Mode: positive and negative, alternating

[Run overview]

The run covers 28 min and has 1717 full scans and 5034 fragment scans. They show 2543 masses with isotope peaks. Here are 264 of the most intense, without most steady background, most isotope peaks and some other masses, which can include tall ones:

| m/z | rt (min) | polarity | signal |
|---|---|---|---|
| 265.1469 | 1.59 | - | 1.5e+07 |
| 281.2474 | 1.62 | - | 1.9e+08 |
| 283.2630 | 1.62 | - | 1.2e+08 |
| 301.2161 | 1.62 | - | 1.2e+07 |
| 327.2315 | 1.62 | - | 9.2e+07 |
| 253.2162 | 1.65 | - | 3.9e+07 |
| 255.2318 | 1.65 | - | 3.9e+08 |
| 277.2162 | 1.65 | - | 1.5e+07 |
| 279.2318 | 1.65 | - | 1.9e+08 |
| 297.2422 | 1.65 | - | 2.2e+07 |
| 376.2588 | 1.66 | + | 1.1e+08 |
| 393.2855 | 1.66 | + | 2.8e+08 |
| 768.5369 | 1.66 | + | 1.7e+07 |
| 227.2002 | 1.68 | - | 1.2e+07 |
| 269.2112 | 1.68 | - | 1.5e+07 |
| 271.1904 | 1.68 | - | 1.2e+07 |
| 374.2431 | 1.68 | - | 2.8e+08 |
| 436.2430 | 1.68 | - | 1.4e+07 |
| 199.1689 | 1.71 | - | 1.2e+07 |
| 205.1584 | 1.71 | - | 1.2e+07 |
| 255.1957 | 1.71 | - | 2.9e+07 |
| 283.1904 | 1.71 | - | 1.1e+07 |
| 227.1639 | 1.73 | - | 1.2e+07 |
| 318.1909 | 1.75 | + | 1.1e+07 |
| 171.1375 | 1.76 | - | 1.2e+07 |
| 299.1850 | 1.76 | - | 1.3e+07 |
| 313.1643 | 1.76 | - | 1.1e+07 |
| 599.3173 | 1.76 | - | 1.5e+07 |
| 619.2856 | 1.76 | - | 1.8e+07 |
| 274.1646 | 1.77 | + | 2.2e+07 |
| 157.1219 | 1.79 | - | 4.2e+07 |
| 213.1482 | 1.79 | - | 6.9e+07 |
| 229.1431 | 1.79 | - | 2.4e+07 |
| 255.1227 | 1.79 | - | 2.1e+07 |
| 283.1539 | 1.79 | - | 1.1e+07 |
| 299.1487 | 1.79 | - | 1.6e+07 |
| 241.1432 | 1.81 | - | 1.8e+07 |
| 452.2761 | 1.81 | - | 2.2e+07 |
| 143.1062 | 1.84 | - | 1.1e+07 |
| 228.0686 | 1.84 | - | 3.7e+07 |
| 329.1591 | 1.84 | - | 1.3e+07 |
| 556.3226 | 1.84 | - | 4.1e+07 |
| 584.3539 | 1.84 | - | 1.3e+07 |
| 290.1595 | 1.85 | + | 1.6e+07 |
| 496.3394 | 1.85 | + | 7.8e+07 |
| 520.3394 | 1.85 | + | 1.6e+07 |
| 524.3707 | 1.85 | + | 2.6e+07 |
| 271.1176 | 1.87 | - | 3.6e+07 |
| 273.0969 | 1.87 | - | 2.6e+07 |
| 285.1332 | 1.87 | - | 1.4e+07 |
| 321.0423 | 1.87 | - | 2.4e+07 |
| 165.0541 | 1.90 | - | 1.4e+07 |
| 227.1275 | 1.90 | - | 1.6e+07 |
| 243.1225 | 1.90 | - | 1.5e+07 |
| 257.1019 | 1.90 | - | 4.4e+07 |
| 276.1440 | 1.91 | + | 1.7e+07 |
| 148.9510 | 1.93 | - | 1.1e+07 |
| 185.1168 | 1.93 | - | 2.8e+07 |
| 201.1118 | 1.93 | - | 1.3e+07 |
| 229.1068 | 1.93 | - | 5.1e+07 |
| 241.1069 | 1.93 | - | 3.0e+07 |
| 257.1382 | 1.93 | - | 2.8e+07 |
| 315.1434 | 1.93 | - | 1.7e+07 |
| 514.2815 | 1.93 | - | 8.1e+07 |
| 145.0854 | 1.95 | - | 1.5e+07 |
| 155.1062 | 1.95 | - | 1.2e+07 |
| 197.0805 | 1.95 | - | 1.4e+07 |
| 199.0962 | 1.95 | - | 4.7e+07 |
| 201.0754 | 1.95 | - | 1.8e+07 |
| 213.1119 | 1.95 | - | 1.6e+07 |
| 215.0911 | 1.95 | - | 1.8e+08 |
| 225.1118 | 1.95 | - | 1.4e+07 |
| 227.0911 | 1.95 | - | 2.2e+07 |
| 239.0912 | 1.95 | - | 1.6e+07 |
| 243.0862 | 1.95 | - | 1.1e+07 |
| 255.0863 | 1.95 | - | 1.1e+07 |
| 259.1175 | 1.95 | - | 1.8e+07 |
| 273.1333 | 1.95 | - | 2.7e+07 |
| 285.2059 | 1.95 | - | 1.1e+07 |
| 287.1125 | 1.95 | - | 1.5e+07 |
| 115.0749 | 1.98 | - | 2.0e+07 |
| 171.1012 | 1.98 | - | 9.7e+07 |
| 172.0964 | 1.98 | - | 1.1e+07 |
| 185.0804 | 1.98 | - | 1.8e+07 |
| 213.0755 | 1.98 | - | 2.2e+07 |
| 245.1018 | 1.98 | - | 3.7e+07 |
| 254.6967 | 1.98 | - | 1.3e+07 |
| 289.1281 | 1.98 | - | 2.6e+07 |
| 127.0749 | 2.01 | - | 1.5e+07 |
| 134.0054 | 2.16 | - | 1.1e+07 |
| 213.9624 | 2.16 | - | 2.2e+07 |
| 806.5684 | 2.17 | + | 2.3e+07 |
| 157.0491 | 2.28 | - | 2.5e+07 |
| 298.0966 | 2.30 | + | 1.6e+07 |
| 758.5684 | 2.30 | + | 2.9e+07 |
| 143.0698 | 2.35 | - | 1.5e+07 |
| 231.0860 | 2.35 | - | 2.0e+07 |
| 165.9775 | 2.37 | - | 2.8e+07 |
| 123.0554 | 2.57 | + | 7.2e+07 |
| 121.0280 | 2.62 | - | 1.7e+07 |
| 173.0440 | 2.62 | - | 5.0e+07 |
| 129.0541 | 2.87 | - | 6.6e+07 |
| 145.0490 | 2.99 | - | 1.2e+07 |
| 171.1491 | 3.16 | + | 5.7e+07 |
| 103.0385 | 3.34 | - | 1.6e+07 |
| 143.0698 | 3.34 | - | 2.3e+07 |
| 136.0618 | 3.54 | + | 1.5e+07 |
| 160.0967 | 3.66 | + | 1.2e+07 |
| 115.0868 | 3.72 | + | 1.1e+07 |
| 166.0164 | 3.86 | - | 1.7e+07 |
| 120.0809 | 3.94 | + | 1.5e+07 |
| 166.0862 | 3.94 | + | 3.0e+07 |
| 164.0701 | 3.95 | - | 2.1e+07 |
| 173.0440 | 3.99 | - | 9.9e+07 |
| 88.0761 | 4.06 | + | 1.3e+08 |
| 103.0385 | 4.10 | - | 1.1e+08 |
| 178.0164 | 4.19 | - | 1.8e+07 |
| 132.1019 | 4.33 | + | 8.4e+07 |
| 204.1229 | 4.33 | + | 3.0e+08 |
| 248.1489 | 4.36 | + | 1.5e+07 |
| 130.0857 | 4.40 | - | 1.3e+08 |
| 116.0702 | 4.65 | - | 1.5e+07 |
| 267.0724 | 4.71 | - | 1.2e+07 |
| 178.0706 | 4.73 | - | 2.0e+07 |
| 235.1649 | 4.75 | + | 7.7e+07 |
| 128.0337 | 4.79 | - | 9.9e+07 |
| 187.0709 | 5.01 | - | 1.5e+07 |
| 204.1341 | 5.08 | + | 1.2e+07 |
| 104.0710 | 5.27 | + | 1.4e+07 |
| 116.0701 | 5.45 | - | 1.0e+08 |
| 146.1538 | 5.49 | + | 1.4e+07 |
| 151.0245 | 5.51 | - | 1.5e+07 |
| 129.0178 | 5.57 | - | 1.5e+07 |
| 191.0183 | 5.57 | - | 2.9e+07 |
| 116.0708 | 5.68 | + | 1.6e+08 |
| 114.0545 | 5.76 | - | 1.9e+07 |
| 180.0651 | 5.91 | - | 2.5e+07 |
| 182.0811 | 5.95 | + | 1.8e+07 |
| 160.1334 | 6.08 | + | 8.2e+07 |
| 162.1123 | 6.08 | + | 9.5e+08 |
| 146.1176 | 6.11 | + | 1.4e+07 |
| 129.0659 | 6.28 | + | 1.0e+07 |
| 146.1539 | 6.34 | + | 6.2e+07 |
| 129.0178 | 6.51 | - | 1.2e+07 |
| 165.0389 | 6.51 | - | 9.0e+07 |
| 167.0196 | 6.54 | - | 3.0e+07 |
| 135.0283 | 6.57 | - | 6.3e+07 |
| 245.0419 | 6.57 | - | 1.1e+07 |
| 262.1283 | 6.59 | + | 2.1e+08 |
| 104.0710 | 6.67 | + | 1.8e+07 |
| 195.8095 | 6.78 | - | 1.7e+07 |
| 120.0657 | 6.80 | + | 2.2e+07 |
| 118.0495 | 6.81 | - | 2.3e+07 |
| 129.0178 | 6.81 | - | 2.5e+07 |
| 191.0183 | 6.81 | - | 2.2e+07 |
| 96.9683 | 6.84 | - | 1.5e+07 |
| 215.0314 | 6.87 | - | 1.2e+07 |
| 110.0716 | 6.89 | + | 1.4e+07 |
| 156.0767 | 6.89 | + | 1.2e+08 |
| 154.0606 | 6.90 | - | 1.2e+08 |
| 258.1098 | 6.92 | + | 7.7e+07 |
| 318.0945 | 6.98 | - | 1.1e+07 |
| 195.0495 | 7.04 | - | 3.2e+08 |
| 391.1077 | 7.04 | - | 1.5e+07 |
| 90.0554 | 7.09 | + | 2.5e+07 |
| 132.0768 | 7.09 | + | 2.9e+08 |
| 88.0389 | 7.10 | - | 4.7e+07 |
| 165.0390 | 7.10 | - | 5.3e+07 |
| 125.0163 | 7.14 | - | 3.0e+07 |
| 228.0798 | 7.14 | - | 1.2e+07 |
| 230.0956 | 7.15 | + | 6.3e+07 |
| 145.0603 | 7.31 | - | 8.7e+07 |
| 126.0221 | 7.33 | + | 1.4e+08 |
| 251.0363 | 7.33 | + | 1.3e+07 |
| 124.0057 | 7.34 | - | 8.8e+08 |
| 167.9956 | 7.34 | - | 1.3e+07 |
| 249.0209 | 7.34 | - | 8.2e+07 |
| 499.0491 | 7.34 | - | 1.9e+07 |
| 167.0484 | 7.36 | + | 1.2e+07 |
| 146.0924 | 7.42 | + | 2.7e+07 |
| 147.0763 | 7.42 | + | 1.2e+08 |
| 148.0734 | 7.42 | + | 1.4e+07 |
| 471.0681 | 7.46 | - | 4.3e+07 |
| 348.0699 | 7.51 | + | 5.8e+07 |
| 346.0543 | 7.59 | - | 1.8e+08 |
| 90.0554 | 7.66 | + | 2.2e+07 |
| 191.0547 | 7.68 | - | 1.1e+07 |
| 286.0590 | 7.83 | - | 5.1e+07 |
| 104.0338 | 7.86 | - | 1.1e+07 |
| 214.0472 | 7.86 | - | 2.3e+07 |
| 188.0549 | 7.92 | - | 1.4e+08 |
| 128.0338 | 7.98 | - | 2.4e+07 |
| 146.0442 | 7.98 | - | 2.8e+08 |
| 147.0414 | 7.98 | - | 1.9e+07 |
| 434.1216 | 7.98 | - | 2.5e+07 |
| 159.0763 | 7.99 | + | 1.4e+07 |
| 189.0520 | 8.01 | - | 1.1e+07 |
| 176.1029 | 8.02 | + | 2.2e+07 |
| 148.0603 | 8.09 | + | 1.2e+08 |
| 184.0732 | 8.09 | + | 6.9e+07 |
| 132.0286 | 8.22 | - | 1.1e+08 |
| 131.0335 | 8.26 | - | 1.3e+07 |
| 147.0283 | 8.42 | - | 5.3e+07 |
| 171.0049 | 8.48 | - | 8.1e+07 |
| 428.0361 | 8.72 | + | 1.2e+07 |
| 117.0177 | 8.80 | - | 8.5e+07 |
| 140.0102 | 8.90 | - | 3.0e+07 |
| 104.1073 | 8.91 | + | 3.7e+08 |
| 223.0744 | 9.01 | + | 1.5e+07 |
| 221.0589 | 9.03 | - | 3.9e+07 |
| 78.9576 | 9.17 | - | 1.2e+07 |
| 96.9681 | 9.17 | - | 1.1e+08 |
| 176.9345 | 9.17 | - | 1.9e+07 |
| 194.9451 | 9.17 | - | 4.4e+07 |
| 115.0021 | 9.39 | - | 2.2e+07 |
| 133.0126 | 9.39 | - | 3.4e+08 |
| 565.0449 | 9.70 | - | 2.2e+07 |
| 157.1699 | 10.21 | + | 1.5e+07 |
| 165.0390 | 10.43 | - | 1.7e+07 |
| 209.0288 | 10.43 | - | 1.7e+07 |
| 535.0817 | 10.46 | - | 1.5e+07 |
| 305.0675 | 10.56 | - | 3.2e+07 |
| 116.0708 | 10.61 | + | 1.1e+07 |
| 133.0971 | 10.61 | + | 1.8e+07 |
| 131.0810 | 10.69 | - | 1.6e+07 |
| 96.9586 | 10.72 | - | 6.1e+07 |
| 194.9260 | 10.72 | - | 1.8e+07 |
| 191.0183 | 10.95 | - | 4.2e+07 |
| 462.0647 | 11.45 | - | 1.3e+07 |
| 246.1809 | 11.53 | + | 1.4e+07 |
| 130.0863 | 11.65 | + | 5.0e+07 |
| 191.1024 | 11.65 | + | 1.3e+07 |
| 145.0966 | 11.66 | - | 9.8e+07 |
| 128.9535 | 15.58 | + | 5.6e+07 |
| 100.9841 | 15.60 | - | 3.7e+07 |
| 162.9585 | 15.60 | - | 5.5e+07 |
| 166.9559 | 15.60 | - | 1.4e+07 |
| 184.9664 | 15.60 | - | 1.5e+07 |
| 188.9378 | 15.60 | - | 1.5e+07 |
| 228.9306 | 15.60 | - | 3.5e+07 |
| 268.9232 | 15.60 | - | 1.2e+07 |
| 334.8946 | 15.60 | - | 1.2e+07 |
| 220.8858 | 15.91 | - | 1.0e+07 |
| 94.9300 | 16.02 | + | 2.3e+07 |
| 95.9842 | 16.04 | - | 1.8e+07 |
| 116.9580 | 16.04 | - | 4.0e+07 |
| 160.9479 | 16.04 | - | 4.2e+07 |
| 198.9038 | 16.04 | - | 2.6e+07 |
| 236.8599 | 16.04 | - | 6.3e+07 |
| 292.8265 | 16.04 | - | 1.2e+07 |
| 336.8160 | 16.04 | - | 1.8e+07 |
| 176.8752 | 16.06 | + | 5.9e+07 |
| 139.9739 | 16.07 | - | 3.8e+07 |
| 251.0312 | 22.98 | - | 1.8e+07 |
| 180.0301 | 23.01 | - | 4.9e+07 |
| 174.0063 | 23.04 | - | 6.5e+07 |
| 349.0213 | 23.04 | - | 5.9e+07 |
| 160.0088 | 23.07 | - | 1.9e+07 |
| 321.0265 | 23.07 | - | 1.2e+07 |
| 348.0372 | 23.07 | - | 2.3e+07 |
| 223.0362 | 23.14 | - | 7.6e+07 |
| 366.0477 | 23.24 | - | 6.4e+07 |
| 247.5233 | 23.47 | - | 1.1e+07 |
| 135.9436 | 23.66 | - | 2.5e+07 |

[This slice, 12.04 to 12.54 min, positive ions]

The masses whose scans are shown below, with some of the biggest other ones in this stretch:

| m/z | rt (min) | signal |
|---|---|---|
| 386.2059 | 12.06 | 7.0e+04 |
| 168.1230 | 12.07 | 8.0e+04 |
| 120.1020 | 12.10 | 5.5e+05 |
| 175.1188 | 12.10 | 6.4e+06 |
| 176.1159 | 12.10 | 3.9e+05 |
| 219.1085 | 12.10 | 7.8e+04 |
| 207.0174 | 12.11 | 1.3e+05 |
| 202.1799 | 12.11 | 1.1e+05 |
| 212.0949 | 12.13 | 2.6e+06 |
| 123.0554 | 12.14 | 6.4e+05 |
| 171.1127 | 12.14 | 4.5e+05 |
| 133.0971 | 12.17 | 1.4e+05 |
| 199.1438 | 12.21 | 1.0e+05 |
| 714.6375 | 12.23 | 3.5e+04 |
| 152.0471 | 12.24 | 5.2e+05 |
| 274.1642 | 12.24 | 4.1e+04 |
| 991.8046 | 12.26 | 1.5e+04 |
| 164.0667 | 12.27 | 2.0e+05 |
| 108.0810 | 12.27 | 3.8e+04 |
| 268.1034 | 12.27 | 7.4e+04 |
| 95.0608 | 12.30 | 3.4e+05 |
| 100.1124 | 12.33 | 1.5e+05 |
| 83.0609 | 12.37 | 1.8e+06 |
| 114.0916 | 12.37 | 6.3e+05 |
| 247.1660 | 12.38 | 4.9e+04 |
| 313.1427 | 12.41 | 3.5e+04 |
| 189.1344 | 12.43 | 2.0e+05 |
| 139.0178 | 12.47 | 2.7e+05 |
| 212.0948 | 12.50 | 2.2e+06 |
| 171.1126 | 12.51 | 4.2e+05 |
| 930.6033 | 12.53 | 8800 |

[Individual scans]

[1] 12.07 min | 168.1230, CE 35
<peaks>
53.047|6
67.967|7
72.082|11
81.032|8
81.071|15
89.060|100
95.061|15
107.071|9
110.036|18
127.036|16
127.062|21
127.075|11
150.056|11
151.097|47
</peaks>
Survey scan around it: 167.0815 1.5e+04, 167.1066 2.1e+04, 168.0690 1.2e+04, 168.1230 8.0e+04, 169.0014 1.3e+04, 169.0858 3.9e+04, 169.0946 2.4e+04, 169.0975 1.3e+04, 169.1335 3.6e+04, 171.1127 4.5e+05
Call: Likely Triethylene glycol, OCCOCCOCCO (C6H14O4, [M+NH4]+). (p = 0.77). Likely class: Organooxygen compounds. A better scan would help confirm this.
Chance of each structure for C6H14O4 [M+NH4]+:
  Triethylene glycol, OCCOCCOCCO, p=0.77
  none of these, p=0.23
Assigned peaks:
  81.032 = C5H5O+
  89.060 = C4H9O2+ from *CCOCCO
  107.071 = C4H11O3+ from *OCCOCCO
  151.097 = C6H15O4+ (NH3 lost)

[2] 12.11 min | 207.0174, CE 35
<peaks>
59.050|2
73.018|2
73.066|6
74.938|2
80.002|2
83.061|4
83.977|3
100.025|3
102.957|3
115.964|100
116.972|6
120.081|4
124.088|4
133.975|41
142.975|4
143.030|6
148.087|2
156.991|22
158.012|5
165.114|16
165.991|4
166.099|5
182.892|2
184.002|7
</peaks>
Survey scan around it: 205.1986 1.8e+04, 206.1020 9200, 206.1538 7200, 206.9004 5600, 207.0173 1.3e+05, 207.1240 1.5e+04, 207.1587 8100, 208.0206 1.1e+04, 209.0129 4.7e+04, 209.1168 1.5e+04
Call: Likely inorganic or metal-containing ion. A better scan would help confirm this. (p = 0.78)

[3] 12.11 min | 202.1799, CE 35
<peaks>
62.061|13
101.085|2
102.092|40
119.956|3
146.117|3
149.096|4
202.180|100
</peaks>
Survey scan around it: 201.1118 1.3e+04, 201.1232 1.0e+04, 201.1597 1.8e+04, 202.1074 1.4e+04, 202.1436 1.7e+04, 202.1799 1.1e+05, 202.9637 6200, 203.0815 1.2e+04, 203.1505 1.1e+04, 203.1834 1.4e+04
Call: [M+H]+ of C11H23NO2; a weak lead is 4-Hydroxy-1-(2-hydroxyethyl)-2,2,6,6-tetramethylpiperidine, CC1(C)CC(O)CC(C)(C)N1CCO or something close to it. (p = 0.52). Likely class: Piperidines.
Chance of each structure for C11H23NO2 [M+H]+:
  4-Hydroxy-1-(2-hydroxyethyl)-2,2,6,6-tetramethylpiperidine, CC1(C)CC(O)CC(C)(C)N1CCO, p=0.39
  1-(2-hydroxyethyl)-2,2,5,6-tetramethylpiperidin-4-ol, CC1C(O)CC(C)(C)N(CCO)C1C, p=0.04
  1-(2-hydroxyethyl)-2,2,5,5-tetramethylpiperidin-4-ol, CC1(C)CN(CCO)C(C)(C)CC1O, p=0.04
  none of these, p=0.53
Assigned peaks:
  62.061 = C2H8NO+
  102.092 = C5H12NO+
  146.117 = C7H16NO2+ (C4H8 lost)
  202.180 = C11H24NO2+ precursor

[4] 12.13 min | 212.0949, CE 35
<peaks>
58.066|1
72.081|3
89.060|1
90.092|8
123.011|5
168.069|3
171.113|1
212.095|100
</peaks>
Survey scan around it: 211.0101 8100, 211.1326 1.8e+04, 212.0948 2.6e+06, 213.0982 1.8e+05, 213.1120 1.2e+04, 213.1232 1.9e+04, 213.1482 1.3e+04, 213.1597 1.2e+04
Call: Composition C7H18NO4S+; not identified further. (p = 1.00). Likely class: Organic sulfonic acids and derivatives.
Assigned peaks:
  58.066 = C3H8N+
  72.081 = C4H10N+
  89.060 = C4H9O2+
  90.092 = C4H12NO+
  123.011 = C3H7O3S+ (C4H11NO lost)
  168.069 = C5H14NO3S+ (C2H4O lost)
  212.095 = C7H18NO4S+ precursor

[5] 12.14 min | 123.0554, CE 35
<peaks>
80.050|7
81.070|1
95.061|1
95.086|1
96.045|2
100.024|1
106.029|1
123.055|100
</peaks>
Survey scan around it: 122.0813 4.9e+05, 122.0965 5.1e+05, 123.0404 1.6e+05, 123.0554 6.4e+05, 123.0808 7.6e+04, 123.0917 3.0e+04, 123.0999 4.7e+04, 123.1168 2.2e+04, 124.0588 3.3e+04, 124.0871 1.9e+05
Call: [M+H]+ of C6H6N2O; a weak lead is Nicotinamide, NC(=O)c1cccnc1 or something close to it. (p = 0.60). Likely class: Pyridines and derivatives.
Chance of each structure for C6H6N2O [M+H]+:
  Nicotinamide, NC(=O)c1cccnc1, p=0.43
  Isonicotinamide, NC(=O)c1ccncc1, p=0.04
  none of these, p=0.53
Assigned peaks:
  80.050 = C5H6N+ (HNCO lost)
  95.061 = C5H7N2+ (CO lost)
  96.045 = C5H6NO+ (HCN lost)
  106.029 = C6H4NO+ (NH3 lost)
  123.055 = C6H7N2O+ precursor

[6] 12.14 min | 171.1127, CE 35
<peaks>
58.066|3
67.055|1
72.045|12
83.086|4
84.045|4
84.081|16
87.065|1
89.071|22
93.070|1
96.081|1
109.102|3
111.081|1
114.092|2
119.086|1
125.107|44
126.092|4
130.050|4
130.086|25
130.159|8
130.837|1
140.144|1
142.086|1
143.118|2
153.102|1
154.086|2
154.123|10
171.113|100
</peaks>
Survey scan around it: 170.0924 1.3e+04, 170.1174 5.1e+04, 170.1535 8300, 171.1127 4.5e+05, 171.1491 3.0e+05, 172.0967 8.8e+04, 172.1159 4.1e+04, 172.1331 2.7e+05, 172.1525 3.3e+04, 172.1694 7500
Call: Composition C8H15N2O2+; not identified further. (p = 0.99).
Assigned peaks:
  58.066 = C3H8N+
  72.045 = C3H6NO+ (C5H9NO lost)
  83.086 = C6H11+ (C2H4N2O2 lost)
  84.045 = C4H6NO+ (C4H9NO lost)
  84.081 = C5H10N+ (C3H5NO2 lost)
  89.071 = C3H9N2O+ (C5H6O lost)
  114.092 = C6H12NO+ (C2H3NO lost)
  125.107 = C7H13N2+ (CH2O2 lost)
  126.092 = C7H12NO+ (CH3NO lost)
  130.086 = C6H12NO2+ (C2H3N lost)
  143.118 = C7H15N2O+ (CO lost)
  154.086 = C8H12NO2+ (NH3 lost)
  171.113 = C8H15N2O2+ precursor

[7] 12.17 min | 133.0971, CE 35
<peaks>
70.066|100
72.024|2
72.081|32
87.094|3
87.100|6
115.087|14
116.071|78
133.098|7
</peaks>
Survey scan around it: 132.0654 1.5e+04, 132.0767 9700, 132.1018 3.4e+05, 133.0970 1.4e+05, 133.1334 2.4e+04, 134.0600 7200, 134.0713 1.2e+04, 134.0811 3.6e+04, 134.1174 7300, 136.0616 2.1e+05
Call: C5H13N2O2+; most likely C5H12N2O2 as [M+H]+. No structure assigned. (p = 0.97). Likely class: Carboxylic acids and derivatives.
Chance of each structure for C5H12N2O2 [M+H]+:
  Ornithine, NCCCC(N)C(=O)O, p=0.41
  none of these, p=0.59
Assigned peaks:
  70.066 = C4H8N+ (CH5NO2 lost)
  72.081 = C4H10N+ (CH3NO2 lost)
  115.087 = C5H11N2O+ (H2O lost)
  116.071 = C5H10NO2+ (NH3 lost)
  133.098 = C5H13N2O2+ precursor

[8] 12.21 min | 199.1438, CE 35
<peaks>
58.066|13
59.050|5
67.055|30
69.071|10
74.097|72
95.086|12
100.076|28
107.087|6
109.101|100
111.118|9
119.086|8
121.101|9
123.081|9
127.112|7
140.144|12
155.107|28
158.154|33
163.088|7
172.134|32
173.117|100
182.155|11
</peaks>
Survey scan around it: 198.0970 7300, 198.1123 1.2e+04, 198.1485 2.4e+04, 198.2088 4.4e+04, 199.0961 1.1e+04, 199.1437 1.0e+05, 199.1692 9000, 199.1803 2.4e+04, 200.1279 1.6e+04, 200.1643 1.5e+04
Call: Composition C10H19N2O2+; not identified further. (p = 0.96).
Assigned peaks:
  58.066 = C3H8N+
  59.050 = C3H7O+
  67.055 = C5H7+
  69.071 = C5H9+
  74.097 = C4H12N+
  95.086 = C7H11+
  100.076 = C5H10NO+ (C5H9NO lost)
  107.087 = C8H11+ (C2H8N2O2 lost)
  109.101 = C8H13+ (C2H6N2O2 lost)
  111.118 = C8H15+ (C2H4N2O2 lost)
  119.086 = C9H11+
  121.101 = C9H13+ (CH6N2O2 lost)
  123.081 = C8H11O+ (C2H8N2O lost)
  127.112 = C8H15O+ (C2H4N2O lost)
  140.144 = C9H18N+ (CHNO2 lost)
  155.107 = C9H15O2+ (CH4N2 lost)
  172.134 = C9H18NO2+ (HCN lost)

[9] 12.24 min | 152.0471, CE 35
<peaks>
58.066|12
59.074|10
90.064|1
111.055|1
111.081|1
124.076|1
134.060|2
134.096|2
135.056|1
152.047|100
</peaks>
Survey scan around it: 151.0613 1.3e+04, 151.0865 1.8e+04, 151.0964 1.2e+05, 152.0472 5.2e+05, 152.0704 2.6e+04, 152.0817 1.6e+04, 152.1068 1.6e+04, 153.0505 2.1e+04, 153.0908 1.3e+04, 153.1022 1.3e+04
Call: Tentatively Caprolactam, OC1=NCCCCC1 (C6H11NO, [M+K]+). This ion alone may not settle the call. (p = 0.66).
Assigned peaks:
  58.066 = C3H8N+ (C3H3KO lost)
  152.047 = C6H11KNO+ precursor

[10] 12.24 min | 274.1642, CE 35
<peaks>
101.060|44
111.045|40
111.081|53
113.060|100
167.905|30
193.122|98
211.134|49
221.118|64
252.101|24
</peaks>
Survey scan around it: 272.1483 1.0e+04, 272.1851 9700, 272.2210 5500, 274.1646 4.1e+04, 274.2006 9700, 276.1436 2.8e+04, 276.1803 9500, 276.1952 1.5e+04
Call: C13H24NO5+; most likely C13H20O5 as [M+NH4]+. No structure assigned. (p = 0.93).
Assigned peaks:
  101.060 = C5H9O2+
  111.045 = C6H7O2+
  111.081 = C7H11O+
  113.060 = C6H9O2+
  193.122 = C12H17O2+
  211.134 = C12H19O3+ (CH5NO2 lost)
  221.118 = C13H17O3+ (2 H2O + NH3 lost)

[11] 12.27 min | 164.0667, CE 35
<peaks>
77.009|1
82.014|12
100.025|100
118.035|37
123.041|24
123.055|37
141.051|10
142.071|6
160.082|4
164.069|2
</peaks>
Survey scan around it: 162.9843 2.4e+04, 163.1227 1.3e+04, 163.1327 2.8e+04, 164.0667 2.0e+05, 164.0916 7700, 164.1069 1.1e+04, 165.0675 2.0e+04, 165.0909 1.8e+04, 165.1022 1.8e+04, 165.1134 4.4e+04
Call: Likely magnesium adduct ion: MgC6H10N3O+. (p = 0.56)

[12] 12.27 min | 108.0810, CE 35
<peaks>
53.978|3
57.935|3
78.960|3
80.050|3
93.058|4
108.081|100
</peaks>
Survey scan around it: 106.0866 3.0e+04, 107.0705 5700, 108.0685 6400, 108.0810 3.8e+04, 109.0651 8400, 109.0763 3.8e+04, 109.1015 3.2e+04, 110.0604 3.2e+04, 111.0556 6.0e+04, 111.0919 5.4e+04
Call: C7H10N+; most likely C7H9N as [M+H]+. No structure assigned.

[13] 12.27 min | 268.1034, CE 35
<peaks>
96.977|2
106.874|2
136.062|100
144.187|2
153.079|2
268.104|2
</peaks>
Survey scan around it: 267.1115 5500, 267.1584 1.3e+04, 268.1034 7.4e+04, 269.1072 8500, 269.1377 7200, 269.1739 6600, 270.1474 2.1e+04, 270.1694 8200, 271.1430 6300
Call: Tentative composition C10H14N5O4+. (p = 0.73).
Chance of each structure for C10H13N5O4 [M+H]+:
  2-(hydroxymethyl)-5-(2-imino-1H-purin-9-yl)oxolane-3,4-diol, N=c1nc2c(c[nH]1)ncn2C1OC(CO)C(O)C1O, p=0.07
  Adenosine, Nc1ncnc2c1ncn2C1OC(CO)C(O)C1O, p=0.04
  Nc1nncc2c1ncn2C1OC(CO)C(O)C1O, p=0.03
  none of these, p=0.86
Assigned peaks:
  136.062 = C5H6N5+
  268.104 = C10H14N5O4+ precursor

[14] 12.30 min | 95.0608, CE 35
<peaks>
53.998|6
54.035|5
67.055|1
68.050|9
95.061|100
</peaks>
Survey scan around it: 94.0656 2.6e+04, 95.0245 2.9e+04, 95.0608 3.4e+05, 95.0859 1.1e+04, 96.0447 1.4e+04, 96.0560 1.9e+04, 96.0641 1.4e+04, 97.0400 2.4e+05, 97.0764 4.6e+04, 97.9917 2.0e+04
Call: Composition C5H7N2+; not identified further. (p = 1.00).
Assigned peaks:
  54.035 = C3H4N+ (C2H3N lost)
  68.050 = C4H6N+ (HCN lost)
  95.061 = C5H7N2+ precursor

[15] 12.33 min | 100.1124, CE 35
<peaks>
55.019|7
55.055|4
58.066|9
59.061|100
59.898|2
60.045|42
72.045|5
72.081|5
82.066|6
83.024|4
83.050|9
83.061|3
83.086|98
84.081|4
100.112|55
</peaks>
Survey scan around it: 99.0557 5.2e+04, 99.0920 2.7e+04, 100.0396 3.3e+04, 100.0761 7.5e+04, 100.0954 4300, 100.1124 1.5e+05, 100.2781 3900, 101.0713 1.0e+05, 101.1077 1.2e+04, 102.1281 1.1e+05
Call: Composition C6H14N+; not identified further.

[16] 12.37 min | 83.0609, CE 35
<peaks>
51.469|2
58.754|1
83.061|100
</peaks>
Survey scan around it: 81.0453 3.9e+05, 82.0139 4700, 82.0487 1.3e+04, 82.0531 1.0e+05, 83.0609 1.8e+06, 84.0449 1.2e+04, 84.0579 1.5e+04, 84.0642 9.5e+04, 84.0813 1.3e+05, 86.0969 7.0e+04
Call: Tentative composition C4H7N2+. This ion alone may not settle the call.

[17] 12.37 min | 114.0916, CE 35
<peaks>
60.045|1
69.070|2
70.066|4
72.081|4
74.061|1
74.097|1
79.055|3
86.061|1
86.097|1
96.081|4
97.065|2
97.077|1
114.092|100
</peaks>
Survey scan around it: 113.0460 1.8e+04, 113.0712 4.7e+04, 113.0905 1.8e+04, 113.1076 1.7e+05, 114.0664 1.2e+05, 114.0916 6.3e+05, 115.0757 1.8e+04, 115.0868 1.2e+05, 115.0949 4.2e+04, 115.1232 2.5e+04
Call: Composition C6H12NO+; not identified further. (p = 0.99).
Assigned peaks:
  60.045 = C2H6NO+ (C4H6 lost)
  69.070 = C5H9+ (CH3NO lost)
  70.066 = C4H8N+ (C2H4O lost)
  72.081 = C4H10N+ (C2H2O lost)
  74.061 = C3H8NO+ (C3H4 lost)
  79.055 = C6H7+ (H2O + NH3 lost)
  86.061 = C4H8NO+ (C2H4 lost)
  86.097 = C5H12N+ (CO lost)
  96.081 = C6H10N+ (H2O lost)
  97.065 = C6H9O+ (NH3 lost)
  114.092 = C6H12NO+ precursor

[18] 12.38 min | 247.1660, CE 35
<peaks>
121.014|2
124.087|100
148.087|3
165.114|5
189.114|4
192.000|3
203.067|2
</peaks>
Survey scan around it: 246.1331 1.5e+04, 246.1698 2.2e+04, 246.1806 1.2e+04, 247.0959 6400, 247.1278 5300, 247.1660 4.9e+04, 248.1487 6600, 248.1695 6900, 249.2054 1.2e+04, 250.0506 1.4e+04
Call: Tentative composition C12H19N6+. (p = 0.74).
Assigned peaks:
  124.087 = C6H10N3+
  165.114 = C8H13N4+ (C4H6N2 lost)
  189.114 = C10H13N4+ (C2H6N2 lost)

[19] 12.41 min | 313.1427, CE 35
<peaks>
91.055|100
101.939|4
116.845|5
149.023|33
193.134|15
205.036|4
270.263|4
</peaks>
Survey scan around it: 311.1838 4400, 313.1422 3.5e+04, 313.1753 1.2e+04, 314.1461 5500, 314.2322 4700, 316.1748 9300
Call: Likely Benzyl butyl phthalate, CCCCOC(=O)c1ccccc1C(=O)OCc1ccccc1 or a close isomer (C19H20O4, [M+H]+). (p = 0.85). Likely class: Benzene and substituted derivatives.
Assigned peaks:
  91.055 = C7H7+
  149.023 = C8H5O3+

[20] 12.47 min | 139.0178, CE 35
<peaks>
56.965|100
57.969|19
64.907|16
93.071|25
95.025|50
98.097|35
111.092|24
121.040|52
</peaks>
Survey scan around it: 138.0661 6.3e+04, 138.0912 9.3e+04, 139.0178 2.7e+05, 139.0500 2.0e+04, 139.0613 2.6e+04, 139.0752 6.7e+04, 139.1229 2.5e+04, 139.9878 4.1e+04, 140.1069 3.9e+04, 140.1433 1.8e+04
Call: Likely calcium adduct ion: CaC4H7N2O+. A better scan would help confirm this. (p = 0.90)

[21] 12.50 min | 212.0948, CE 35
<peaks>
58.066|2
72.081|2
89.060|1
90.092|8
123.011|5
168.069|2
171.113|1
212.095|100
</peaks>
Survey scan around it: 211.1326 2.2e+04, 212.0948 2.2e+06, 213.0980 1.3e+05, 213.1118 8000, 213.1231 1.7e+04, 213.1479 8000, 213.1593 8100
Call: Composition C7H18NO4S+; not identified further. (p = 1.00). Likely class: Organic sulfonic acids and derivatives.
Assigned peaks:
  58.066 = C3H8N+
  72.081 = C4H10N+
  89.060 = C4H9O2+
  90.092 = C4H12NO+
  123.011 = C3H7O3S+ (C4H11NO lost)
  168.069 = C5H14NO3S+ (C2H4O lost)
  212.095 = C7H18NO4S+ precursor

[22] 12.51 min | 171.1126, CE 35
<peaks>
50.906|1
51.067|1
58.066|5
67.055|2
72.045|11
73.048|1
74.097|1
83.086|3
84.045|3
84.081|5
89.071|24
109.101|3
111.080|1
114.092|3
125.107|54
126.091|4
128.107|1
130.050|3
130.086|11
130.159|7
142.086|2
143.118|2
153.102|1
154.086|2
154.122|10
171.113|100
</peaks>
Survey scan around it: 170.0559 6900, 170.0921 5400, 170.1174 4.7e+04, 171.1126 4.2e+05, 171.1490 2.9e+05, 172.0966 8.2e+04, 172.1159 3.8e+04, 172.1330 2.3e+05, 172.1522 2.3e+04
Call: Composition C8H15N2O2+; not identified further. (p = 0.99).
Chance of each structure for C8H14N2O2 [M+H]+:
  2-methyl-5-propan-2-yl-2,5-dihydropyrazine-3,6-diol, CC1N=C(O)C(C(C)C)N=C1O, p=0.10
  1,5-diazecane-2,6-dione, O=C1CCCCNC(=O)CCN1, p=0.05
  none of these, p=0.85
Assigned peaks:
  58.066 = C3H8N+
  72.045 = C3H6NO+ (C5H9NO lost)
  83.086 = C6H11+ (C2H4N2O2 lost)
  84.045 = C4H6NO+ (C4H9NO lost)
  84.081 = C5H10N+ (C3H5NO2 lost)
  89.071 = C3H9N2O+ (C5H6O lost)
  114.092 = C6H12NO+ (C2H3NO lost)
  125.107 = C7H13N2+ (CH2O2 lost)
  126.091 = C7H12NO+ (CH3NO lost)
  130.086 = C6H12NO2+ (C2H3N lost)
  142.086 = C7H12NO2+ (CH3N lost)
  171.113 = C8H15N2O2+ precursor

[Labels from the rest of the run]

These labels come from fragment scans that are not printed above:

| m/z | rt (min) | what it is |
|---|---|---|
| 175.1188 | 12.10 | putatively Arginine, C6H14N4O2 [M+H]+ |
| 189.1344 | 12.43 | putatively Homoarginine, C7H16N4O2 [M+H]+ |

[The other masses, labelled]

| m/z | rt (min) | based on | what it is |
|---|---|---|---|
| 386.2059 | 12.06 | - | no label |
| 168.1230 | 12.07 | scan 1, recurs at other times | likely Triethylene glycol, C6H14O4 [M+NH4]+, usually a lab contaminant (perhaps background, or a peak's tail) |
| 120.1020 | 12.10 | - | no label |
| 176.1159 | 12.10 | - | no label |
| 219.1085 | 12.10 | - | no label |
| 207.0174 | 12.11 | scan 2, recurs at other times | probably an inorganic or metal-containing ion (perhaps background, or a peak's tail) |
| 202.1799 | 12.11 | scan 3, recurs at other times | tentatively 4-Hydroxy-1-(2-hydroxyethyl)-2,2,6,6-tetramethylpiperidine or an isomer, C11H23NO2 [M+H]+, usually a lab contaminant (perhaps background, or a peak's tail) |
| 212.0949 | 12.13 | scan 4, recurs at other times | C7H18NO4S+ (perhaps background, or a peak's tail) |
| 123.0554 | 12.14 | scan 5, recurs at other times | tentatively Nicotinamide or an isomer, C6H6N2O [M+H]+ (perhaps background, or a peak's tail) |
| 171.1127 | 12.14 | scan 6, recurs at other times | C8H15N2O2+ (perhaps background, or a peak's tail) |
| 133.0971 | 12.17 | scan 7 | probably C5H12N2O2 [M+H]+ |
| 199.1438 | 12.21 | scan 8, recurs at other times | C10H19N2O2+ (perhaps background, or a peak's tail) |
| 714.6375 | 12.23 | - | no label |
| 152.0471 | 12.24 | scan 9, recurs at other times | tentatively Caprolactam, C6H11NO [M+K]+, usually a lab contaminant (perhaps background, or a peak's tail) |
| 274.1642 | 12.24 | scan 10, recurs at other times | probably C13H20O5 [M+NH4]+ (perhaps background, or a peak's tail) |
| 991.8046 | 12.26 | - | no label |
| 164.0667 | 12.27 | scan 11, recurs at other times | probably a magnesium adduct ion (perhaps background, or a peak's tail) |
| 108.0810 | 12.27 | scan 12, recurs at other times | probably C7H9N [M+H]+ (perhaps background, or a peak's tail) |
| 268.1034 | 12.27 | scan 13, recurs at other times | tentatively C10H14N5O4+ (perhaps background, or a peak's tail) |
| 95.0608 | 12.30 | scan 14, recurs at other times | C5H7N2+ (perhaps background, or a peak's tail) |
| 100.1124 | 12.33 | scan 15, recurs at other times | probably C6H14N+ (perhaps background, or a peak's tail) |
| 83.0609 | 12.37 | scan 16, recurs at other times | tentatively C4H7N2+ (perhaps background, or a peak's tail) |
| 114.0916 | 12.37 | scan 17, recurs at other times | C6H12NO+ (perhaps background, or a peak's tail) |
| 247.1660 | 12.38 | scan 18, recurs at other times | tentatively C12H19N6+ (perhaps background, or a peak's tail) |
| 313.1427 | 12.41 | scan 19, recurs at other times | likely Benzyl butyl phthalate or an isomer, C19H20O4 [M+H]+, usually a lab contaminant (perhaps background, or a peak's tail) |
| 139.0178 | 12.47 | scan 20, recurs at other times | probably a calcium adduct ion (perhaps background, or a peak's tail) |
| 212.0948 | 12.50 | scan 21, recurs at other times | C7H18NO4S+ (perhaps background, or a peak's tail) |
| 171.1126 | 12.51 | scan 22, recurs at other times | C8H15N2O2+ (perhaps background, or a peak's tail) |
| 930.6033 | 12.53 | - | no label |